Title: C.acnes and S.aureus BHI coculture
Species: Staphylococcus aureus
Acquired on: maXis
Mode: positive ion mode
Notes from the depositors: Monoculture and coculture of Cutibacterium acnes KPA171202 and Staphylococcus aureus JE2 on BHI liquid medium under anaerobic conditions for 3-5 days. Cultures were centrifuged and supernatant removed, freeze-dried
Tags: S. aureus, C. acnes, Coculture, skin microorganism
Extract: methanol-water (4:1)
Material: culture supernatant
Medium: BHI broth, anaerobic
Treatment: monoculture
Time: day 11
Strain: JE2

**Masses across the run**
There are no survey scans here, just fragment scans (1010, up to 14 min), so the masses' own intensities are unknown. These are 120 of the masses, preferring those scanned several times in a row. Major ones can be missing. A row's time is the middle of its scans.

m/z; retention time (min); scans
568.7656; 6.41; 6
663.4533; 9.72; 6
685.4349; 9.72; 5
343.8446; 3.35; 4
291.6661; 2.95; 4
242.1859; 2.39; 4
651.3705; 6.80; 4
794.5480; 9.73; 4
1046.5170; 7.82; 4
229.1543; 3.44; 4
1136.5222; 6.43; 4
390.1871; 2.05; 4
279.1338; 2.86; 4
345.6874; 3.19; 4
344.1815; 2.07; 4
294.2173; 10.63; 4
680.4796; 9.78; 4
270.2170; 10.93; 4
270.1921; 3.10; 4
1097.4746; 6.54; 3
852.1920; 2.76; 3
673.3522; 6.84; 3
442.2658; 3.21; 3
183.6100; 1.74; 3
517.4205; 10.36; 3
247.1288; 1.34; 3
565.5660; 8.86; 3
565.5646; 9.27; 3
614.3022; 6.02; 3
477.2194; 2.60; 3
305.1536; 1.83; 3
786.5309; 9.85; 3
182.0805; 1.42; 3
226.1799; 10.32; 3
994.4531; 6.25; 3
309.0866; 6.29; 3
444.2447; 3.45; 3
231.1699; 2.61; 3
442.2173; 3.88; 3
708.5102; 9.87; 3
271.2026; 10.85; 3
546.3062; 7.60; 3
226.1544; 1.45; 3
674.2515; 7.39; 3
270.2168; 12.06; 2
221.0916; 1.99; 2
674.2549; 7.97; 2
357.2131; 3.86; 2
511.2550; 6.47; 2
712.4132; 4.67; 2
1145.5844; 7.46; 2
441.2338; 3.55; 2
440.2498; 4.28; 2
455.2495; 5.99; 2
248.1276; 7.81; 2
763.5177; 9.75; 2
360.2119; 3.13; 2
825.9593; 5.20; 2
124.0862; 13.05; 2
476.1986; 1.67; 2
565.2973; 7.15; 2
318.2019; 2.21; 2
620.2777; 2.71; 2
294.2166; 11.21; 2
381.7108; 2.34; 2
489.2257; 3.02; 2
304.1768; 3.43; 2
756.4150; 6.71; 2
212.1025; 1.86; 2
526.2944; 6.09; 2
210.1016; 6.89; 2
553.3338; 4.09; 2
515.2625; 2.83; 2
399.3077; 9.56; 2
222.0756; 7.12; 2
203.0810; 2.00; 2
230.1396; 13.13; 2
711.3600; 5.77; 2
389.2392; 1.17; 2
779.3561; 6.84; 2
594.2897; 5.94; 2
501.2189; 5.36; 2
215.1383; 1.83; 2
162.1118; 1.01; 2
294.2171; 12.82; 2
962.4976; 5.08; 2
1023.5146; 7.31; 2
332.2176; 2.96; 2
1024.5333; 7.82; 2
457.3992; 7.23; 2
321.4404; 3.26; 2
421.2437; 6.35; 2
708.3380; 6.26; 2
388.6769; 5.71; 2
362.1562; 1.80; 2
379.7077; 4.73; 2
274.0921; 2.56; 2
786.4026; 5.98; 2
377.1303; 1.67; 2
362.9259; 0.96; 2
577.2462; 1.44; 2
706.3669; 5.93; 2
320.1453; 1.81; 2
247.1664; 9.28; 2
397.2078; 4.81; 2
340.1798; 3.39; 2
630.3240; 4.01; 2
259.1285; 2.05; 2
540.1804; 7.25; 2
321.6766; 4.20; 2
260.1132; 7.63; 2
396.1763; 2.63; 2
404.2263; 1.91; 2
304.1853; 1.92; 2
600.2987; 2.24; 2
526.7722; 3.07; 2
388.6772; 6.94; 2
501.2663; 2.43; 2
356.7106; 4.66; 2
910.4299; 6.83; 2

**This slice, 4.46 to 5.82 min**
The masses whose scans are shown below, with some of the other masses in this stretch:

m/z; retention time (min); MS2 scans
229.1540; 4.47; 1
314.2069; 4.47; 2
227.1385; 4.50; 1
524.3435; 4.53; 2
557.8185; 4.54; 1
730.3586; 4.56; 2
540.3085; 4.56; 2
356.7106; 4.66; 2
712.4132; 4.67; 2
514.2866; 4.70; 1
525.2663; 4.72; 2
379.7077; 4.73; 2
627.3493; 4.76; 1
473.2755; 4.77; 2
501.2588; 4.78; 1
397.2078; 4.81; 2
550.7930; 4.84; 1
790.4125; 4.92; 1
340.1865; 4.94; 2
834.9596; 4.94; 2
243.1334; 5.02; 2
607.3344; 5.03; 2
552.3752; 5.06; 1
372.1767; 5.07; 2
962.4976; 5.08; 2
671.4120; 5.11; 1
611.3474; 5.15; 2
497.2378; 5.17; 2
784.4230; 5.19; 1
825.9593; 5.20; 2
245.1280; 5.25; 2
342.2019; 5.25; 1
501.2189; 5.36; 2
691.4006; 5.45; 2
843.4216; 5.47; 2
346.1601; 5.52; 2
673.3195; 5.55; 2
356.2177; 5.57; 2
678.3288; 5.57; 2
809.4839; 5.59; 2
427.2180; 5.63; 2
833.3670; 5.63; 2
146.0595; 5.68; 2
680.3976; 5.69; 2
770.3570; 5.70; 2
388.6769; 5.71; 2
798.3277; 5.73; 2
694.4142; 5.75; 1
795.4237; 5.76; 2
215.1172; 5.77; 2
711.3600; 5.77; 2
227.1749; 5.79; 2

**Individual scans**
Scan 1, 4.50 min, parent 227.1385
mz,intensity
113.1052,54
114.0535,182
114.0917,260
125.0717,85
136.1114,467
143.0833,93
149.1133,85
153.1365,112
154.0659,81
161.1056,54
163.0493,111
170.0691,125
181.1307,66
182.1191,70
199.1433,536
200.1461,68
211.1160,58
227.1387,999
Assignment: Ion formula C11H19N2O3+; adduct and structure open. Class: Carboxylic acids and derivatives.
Annotated peaks: 227.1387: C11H19N2O3+ (precursor); 199.1433: C10H19N2O2+ (loss of CO); 136.1114: C9H14N+ (loss of C2H5NO3); 114.0917: C6H12NO+; 114.0535: C5H8NO2+
Ranked candidates for C11H18N2O3 [M+H]+: cyclo(L-Leu-L-4-Hyp), CC(C)CC1NC(=O)C2CC(O)CN2C1=O, p=0.15; NC1CCCCC2CCC(C(=O)O)N2C1=O, p=0.09; CC(C)CC1N=C(O)C2CCC(O)N2C1=O, p=0.06; Staphyloamide A, CCC(C)C1NC(=O)C2(O)CCCN2C1=O, p=0.03; none of these, p=0.67

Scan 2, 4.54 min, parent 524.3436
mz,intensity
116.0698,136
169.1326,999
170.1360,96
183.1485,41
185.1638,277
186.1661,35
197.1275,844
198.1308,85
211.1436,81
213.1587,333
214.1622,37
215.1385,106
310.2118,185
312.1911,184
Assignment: Likely formula C26H45N5O6 ([M+H]+, ion C26H46N5O6+). Class: Polypeptides.
Annotated peaks: 312.1911: C15H26N3O4+; 310.2118: C16H28N3O3+; 215.1385: C10H19N2O3+; 213.1587: C11H21N2O2+; 211.1436: C11H19N2O2+; 197.1275: C10H17N2O2+; 185.1638: C10H21N2O+; 183.1485: C10H19N2O+; 169.1326: C9H17N2O+; 116.0698: C5H10NO2+
Ranked candidates for C26H45N5O6 [M+H]+: CC(C)CC(NC(=O)C(N)C(C)C)C(=O)N1CCCC1C(=O)NC(C(=O)N1CCCC1C(=O)O)C(C)C, p=0.45; CCC(C)C(NC(=O)C(N)C(C)C)C(=O)N1CCCC1C(=O)NC(C(=O)N1CCCC1C(=O)O)C(C)C (in silico), p=0.05; none of these, p=0.50

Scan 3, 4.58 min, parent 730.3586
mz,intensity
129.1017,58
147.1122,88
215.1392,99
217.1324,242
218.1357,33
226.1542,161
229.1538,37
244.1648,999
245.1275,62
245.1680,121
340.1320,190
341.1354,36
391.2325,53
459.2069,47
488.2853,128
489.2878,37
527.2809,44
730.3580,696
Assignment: Likely formula C35H51N7O8S ([M+H]+, ion C35H52N7O8S+).
Annotated peaks: 730.3580: C35H52N7O8S+ (precursor); 459.2069: C28H31N2O2S+; 245.1275: C14H17N2O2+; 244.1648: C11H22N3O3+; 226.1542: C11H20N3O2+; 217.1324: C13H17N2O+; 147.1122: C6H15N2O2+; 129.1017: C6H13N2O+
Ranked candidates for C35H51N7O8S [M+H]+: CSCCC(NC(=O)C1CCC(=O)N1)C(=O)N1CCCC1C(=O)NC(Cc1ccccc1)C(=O)N1CCCC1C(=O)NC(CCCCN)C(=O)O (in silico), p=0.23; none of these, p=0.77

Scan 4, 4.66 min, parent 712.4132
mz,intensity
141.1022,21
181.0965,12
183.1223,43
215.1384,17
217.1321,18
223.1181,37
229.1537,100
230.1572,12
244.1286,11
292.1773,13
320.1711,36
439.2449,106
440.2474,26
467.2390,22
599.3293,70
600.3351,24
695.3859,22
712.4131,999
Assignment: Ion formula probably C35H54N9O7+.
Annotated peaks: 712.4131: C35H54N9O7+ (precursor); 695.3859: C35H51N8O7+ (loss of NH3); 320.1711: C15H22N5O3+; 292.1773: C16H24N2O3+•; 229.1537: C11H21N2O3+; 223.1181: C10H15N4O2+; 217.1321: C13H17N2O+; 215.1384: C10H19N2O3+; 183.1223: C8H15N4O+; 181.0965: C9H13N2O2+; 141.1022: C7H13N2O+

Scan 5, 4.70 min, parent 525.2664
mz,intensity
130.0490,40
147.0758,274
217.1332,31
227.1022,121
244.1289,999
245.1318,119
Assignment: Ion formula C23H37N6O8+; adduct and structure open. Class: Polypeptides.
Annotated peaks: 244.1289: C10H18N3O4+; 147.0758: C5H11N2O3+; 130.0490: C5H8NO3+

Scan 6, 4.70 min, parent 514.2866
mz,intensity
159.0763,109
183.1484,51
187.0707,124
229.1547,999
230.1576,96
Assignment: Ion formula C23H40N5O8+; adduct and structure open.

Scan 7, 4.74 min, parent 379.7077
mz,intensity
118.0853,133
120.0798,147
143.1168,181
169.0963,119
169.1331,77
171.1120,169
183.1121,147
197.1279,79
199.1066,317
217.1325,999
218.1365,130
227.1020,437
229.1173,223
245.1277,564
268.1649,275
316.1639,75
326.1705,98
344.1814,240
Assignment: Low-mass fragments fit 171.1120 C8H15N2O2+, 169.1331 C9H17N2O+, 169.0963 C8H13N2O2+, 120.0798 C8H10N+, 118.0853 C5H12NO2+.

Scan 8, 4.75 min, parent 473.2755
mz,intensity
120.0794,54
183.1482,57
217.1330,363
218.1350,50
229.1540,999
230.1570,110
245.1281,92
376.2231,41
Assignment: Likely formula C25H36N4O5 ([M+H]+, ion C25H37N4O5+). Class: Polypeptides.
Annotated peaks: 245.1281: C14H17N2O2+; 229.1540: C11H21N2O3+; 217.1330: C13H17N2O+; 183.1482: C10H19N2O+; 120.0794: C8H10N+
Ranked candidates for C25H36N4O5 [M+H]+: CCC(C)C(NC(=O)C1CCCN1C(=O)C(Cc1ccccc1)NC(=O)C1CCCN1)C(=O)O (in silico), p=0.19; CC(C)CC(NC(=O)C1CCCN1C(=O)C(Cc1ccccc1)NC(=O)C1CCCN1)C(=O)O (in silico), p=0.03; none of these, p=0.78

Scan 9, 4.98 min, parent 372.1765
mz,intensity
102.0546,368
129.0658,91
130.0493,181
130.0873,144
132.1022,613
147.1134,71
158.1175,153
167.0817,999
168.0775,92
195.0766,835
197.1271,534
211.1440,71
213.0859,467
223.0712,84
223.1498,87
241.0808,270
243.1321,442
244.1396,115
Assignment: Ion formula C16H26N3O7+; adduct and structure open.
Annotated peaks: 243.1321: C11H19N2O4+; 241.0808: C10H13N2O5+; 223.0712: C10H11N2O4+; 213.0859: C9H13N2O4+; 211.1440: C11H19N2O2+; 197.1271: C10H17N2O2+; 167.0817: C8H11N2O2+; 158.1175: C8H16NO2+; 132.1022: C6H14NO2+; 130.0493: C5H8NO3+; 129.0658: C5H9N2O2+; 102.0546: C4H8NO2+

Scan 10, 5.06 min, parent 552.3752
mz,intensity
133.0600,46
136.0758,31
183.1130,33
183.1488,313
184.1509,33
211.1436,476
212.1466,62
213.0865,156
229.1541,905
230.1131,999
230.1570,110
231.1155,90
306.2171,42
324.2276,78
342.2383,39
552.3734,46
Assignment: Likely formula C28H49N5O6 ([M+H]+, ion C28H50N5O6+).
Annotated peaks: 552.3734: C28H50N5O6+ (precursor); 324.2276: C17H30N3O3+; 306.2171: C17H28N3O2+; 230.1131: C9H16N3O4+; 229.1541: C11H21N2O3+; 213.0865: C9H13N2O4+; 211.1436: C11H19N2O2+; 183.1488: C10H19N2O+; 133.0600: C4H9N2O3+
Ranked candidates for C28H49N5O6 [M+H]+: CC(C)CC(N)C(=O)N1CCCC1C(=O)NC(CC(C)C)C(=O)N1CCCC1C(=O)NC(CC(C)C)C(=O)O, p=0.11; CCC(C)C(N)C(=O)N1CCCC1C(=O)NC(C(=O)N1CCCC1C(=O)NC(C(=O)O)C(C)CC)C(C)CC (in silico), p=0.04; none of these, p=0.85

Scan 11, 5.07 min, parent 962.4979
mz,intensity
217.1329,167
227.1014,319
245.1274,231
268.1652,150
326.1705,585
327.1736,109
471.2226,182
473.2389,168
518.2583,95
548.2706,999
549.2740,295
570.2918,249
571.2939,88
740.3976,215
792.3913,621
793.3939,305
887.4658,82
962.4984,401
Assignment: Likely formula C48H67N9O12 ([M+H]+, ion C48H68N9O12+).
Annotated peaks: 962.4984: C48H68N9O12+ (precursor); 887.4658: C46H63N8O10+ (loss of C2H5NO2); 268.1652: C13H22N3O3+; 245.1274: C14H17N2O2+; 227.1014: C10H15N2O4+; 217.1329: C13H17N2O+
Ranked candidates for C48H67N9O12 [M+H]+: CC(NC(=O)C(N)C(C)C)C(=O)N1CCCC1C(=O)NC(Cc1ccccc1)C(=O)N1CCCC1C(=O)NC(CCC(=O)O)C(=O)NC(C(=O)NC(Cc1ccccc1)C(=O)NCC(=O)O)C(C)C (in silico), p=0.14; none of these, p=0.86

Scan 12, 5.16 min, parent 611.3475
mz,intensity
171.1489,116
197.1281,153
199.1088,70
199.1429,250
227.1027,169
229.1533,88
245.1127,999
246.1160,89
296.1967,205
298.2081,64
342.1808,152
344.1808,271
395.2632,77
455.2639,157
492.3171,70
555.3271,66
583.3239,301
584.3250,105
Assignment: Low-mass fragments fit 171.1489 C9H19N2O+.

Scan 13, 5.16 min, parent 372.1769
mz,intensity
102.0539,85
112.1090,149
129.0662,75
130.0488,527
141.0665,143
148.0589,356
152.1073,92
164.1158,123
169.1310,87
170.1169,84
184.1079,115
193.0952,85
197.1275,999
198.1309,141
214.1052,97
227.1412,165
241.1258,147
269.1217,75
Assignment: Ion formula probably C16H26N3O7+. This scan alone may not settle the call.
Annotated peaks: 227.1412: C14H17N3+•; 197.1275: C10H17N2O2+; 184.1079: C8H14N3O2+; 170.1169: C9H16NO2+; 152.1073: C9H14NO+; 148.0589: C5H10NO4+; 130.0488: C5H8NO3+; 129.0662: C5H9N2O2+; 102.0539: C4H8NO2+

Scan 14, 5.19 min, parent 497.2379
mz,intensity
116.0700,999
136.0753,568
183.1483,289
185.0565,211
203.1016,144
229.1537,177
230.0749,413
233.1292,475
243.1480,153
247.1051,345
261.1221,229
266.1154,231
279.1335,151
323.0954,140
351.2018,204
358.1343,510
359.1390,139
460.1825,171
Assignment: Low-mass fragments fit 136.0753 C8H10NO+, 116.0700 C5H10NO2+. Possible markers: 136.0753 (tyrosine immonium).

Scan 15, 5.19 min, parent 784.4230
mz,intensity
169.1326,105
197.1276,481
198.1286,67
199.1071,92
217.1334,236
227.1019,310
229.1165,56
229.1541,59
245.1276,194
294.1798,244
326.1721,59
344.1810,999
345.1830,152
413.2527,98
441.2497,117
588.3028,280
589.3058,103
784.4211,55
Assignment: Likely formula C39H57N7O10 ([M+H]+, ion C39H58N7O10+).
Annotated peaks: 784.4211: C39H58N7O10+ (precursor); 294.1798: C15H24N3O3+; 245.1276: C14H17N2O2+; 229.1541: C11H21N2O3+; 229.1165: C10H17N2O4+; 217.1334: C13H17N2O+; 199.1071: C9H15N2O3+; 197.1276: C10H17N2O2+; 169.1326: C9H17N2O+
Ranked candidates for C39H57N7O10 [M+H]+: CC(C)C(NC(=O)C(CCC(=O)O)NC(=O)C1CCCN1C(=O)C(Cc1ccccc1)NC(=O)C1CCCN1C(=O)C(NC(=O)C1CCCN1)C(C)C)C(=O)O (in silico), p=0.07; CC(C)C(N)C(=O)N1CCCC1C(=O)N1CCCC1C(=O)NC(Cc1ccccc1)C(=O)N1CCCC1C(=O)NC(CCC(=O)O)C(=O)NC(C(=O)O)C(C)C (in silico), p=0.04; none of these, p=0.89

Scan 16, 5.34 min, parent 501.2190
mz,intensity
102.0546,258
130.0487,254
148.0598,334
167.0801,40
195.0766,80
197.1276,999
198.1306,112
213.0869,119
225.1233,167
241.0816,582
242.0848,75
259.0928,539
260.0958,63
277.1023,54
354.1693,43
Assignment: Likely formula C21H32N4O10 ([M+H]+, ion C21H33N4O10+). Class: Polypeptides.
Annotated peaks: 277.1023: C10H17N2O7+; 259.0928: C13H13N3O3+•; 241.0816: C10H13N2O5+; 225.1233: C11H17N2O3+; 213.0869: C9H13N2O4+; 197.1276: C10H17N2O2+; 167.0801: C8H11N2O2+; 148.0598: C5H10NO4+; 130.0487: C5H8NO3+; 102.0546: C4H8NO2+
Ranked candidates for C21H32N4O10 [M+H]+: CC(C)CC(NC(=O)C1CCC(=O)N1)C(=O)NC(CCC(=O)O)C(=O)NC(CCC(=O)O)C(=O)O (in silico), p=0.08; CCC(C)C(NC(=O)C1CCC(=O)N1)C(=O)NC(CCC(=O)O)C(=O)NC(CCC(=O)O)C(=O)O (in silico), p=0.07; none of these, p=0.85

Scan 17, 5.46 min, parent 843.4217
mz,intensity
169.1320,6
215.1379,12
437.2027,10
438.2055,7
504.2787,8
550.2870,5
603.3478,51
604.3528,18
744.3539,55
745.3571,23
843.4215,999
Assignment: Likely formula C38H60N8O12 ([M+Na]+, ion C38H60N8NaO12+). This ion alone may not settle the call.
Annotated peaks: 843.4215: C38H60N8NaO12+ (precursor); 744.3539: C35H50N7O11+; 215.1379: C10H19N2O3+; 169.1320: C9H17N2O+

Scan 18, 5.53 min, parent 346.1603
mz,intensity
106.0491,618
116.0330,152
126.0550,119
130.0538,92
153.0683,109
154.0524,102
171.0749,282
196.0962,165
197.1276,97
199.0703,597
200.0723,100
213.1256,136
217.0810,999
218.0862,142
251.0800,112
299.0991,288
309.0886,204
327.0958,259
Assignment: Ion formula probably C14H24N3O7+.
Annotated peaks: 299.0991: C13H17NO7+•; 217.0810: C8H13N2O5+; 213.1256: C13H15N3+•; 199.0703: C8H11N2O4+; 197.1276: C10H17N2O2+; 196.0962: C10H14NO3+; 171.0749: C7H11N2O3+; 154.0524: C10H6N2+•; 153.0683: C12H9+; 126.0550: C6H8NO2+; 116.0330: C4H6NO3+; 106.0491: C3H8NO3+

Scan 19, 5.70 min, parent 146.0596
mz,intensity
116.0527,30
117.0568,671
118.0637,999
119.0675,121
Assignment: Ion formula probably C9H8NO+. This spectrum alone may not be enough to confirm it.
Annotated peaks: 118.0637: C8H8N+ (loss of CO); 117.0568: C8H7N+•

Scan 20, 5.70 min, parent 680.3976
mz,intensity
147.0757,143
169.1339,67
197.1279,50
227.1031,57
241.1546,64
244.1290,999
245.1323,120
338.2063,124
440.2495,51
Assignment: Likely formula C32H53N7O9 ([M+H]+, ion C32H54N7O9+).
Annotated peaks: 440.2495: C20H34N5O6+; 241.1546: C12H21N2O3+; 227.1031: C11H11N6+; 197.1279: C10H17N2O2+; 147.0757: C5H11N2O3+

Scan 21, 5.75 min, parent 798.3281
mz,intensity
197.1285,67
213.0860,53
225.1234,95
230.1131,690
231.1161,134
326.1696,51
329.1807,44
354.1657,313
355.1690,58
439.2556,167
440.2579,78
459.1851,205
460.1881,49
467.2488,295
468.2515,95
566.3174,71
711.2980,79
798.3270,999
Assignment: Likely formula C35H49N7O13 ([M+Na]+, ion C35H49N7NaO13+). This ion alone may not settle the call.
Annotated peaks: 798.3270: C35H49N7NaO13+ (precursor); 711.2980: C34H43N6O11+; 213.0860: C9H13N2O4+

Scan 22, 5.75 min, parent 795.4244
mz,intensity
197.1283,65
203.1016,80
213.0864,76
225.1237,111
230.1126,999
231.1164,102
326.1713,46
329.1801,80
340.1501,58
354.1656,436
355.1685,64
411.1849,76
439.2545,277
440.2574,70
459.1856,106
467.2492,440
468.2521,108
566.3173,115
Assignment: Likely formula C36H58N8O12 ([M+H]+, ion C36H59N8O12+).
Annotated peaks: 326.1713: C16H20N7O+; 230.1126: C9H16N3O4+; 203.1016: C8H15N2O4+; 197.1283: C10H17N2O2+
Ranked candidates for C36H58N8O12 [M+H]+: CCC(C)C(NC(=O)C(CCC(=O)O)NC(=O)C(CC(C)C)NC(=O)C1CCC(=O)N1)C(=O)NC(C(=O)N1CCCC1C(=O)NC(CC(N)=O)C(=O)O)C(C)C (in silico), p=0.08; CCC(C)C(NC(=O)C1CCC(=O)N1)C(=O)NC(CCC(=O)O)C(=O)NC(C(=O)NC(C(=O)N1CCCC1C(=O)NC(CC(N)=O)C(=O)O)C(C)C)C(C)CC (in silico), p=0.03; none of these, p=0.89

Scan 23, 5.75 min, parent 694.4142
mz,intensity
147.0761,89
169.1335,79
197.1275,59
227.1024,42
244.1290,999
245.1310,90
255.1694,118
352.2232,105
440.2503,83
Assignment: Likely formula C33H55N7O9 ([M+H]+, ion C33H56N7O9+).
Annotated peaks: 352.2232: C19H26N7+; 255.1694: C13H23N2O3+; 197.1275: C10H17N2O2+; 169.1335: C9H17N2O+; 147.0761: C5H11N2O3+

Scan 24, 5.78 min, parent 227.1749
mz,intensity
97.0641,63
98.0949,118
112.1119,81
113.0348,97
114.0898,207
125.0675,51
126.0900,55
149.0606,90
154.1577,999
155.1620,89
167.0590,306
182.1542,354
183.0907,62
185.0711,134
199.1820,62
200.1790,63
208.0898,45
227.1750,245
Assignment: Ion formula probably C12H23N2O2+. This scan alone may not settle the call.
Annotated peaks: 227.1750: C12H23N2O2+ (precursor); 154.1577: C10H20N+ (loss of C2H3NO2); 126.0900: C7H12NO+; 114.0898: C6H12NO+; 113.0348: C4H5N2O2+; 112.1119: C7H14N+; 97.0641: C6H9O+
Ranked candidates for C12H22N2O2 [M+H]+: Cyclo(L-leucyl-leucyl), CC(C)CC1NC(=O)C(CC(C)C)NC1=O, p=0.13; cyclo(L-isoleucyl-isoleucyl), CCC(C)C1NC(=O)C(C(C)CC)NC1=O, p=0.04; 1,8-diazacyclotetradeca-7,14-diene-7,14-diol, OC1=NCCCCCC(O)=NCCCCC1, p=0.04; none of these, p=0.79

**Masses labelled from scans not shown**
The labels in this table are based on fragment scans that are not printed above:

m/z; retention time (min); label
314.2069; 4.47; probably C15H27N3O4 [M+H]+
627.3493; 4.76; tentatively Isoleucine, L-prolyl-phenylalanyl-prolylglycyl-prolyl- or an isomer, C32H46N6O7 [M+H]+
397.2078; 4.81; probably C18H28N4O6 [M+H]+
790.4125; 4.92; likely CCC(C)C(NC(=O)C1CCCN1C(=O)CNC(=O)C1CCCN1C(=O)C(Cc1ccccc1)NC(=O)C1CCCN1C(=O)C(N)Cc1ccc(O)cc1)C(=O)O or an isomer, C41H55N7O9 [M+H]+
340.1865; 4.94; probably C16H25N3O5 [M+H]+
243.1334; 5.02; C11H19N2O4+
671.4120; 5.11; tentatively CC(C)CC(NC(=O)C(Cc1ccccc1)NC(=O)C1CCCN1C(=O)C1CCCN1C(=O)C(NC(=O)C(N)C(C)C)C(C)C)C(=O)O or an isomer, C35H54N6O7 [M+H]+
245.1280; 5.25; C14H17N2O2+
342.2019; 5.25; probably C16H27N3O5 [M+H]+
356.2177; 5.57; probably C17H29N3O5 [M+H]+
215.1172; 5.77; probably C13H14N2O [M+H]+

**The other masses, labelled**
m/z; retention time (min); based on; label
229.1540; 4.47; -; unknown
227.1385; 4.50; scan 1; C11H19N2O3+
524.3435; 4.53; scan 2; probably C26H45N5O6 [M+H]+
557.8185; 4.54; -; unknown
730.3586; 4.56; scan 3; probably C35H51N7O8S [M+H]+
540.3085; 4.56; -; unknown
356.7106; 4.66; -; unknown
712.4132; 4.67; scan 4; tentatively C35H54N9O7+
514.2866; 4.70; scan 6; probably C23H40N5O8+
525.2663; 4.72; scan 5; C23H37N6O8+
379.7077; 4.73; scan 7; unknown
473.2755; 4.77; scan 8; probably C25H36N4O5 [M+H]+
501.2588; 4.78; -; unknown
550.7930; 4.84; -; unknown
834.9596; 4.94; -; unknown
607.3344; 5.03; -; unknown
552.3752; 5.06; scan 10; probably C28H49N5O6 [M+H]+
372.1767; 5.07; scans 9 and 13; C16H26N3O7+
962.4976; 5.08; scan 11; probably C48H67N9O12 [M+H]+
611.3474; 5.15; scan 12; unknown
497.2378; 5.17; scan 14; unknown
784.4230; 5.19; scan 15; probably C39H57N7O10 [M+H]+
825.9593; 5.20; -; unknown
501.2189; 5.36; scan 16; probably C21H32N4O10 [M+H]+
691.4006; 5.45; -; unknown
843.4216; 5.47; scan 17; probably C38H60N8O12 [M+Na]+
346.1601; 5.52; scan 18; tentatively C14H24N3O7+
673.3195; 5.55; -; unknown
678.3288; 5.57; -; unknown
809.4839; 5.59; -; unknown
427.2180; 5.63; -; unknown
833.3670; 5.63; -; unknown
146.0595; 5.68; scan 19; tentatively C9H8NO+
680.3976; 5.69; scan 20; probably C32H53N7O9 [M+H]+
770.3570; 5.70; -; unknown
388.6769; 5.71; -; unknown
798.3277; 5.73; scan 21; probably C35H49N7O13 [M+Na]+
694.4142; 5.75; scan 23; probably C33H55N7O9 [M+H]+
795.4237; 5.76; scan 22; probably C36H58N8O12 [M+H]+
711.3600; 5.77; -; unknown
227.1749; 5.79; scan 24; tentatively C12H23N2O2+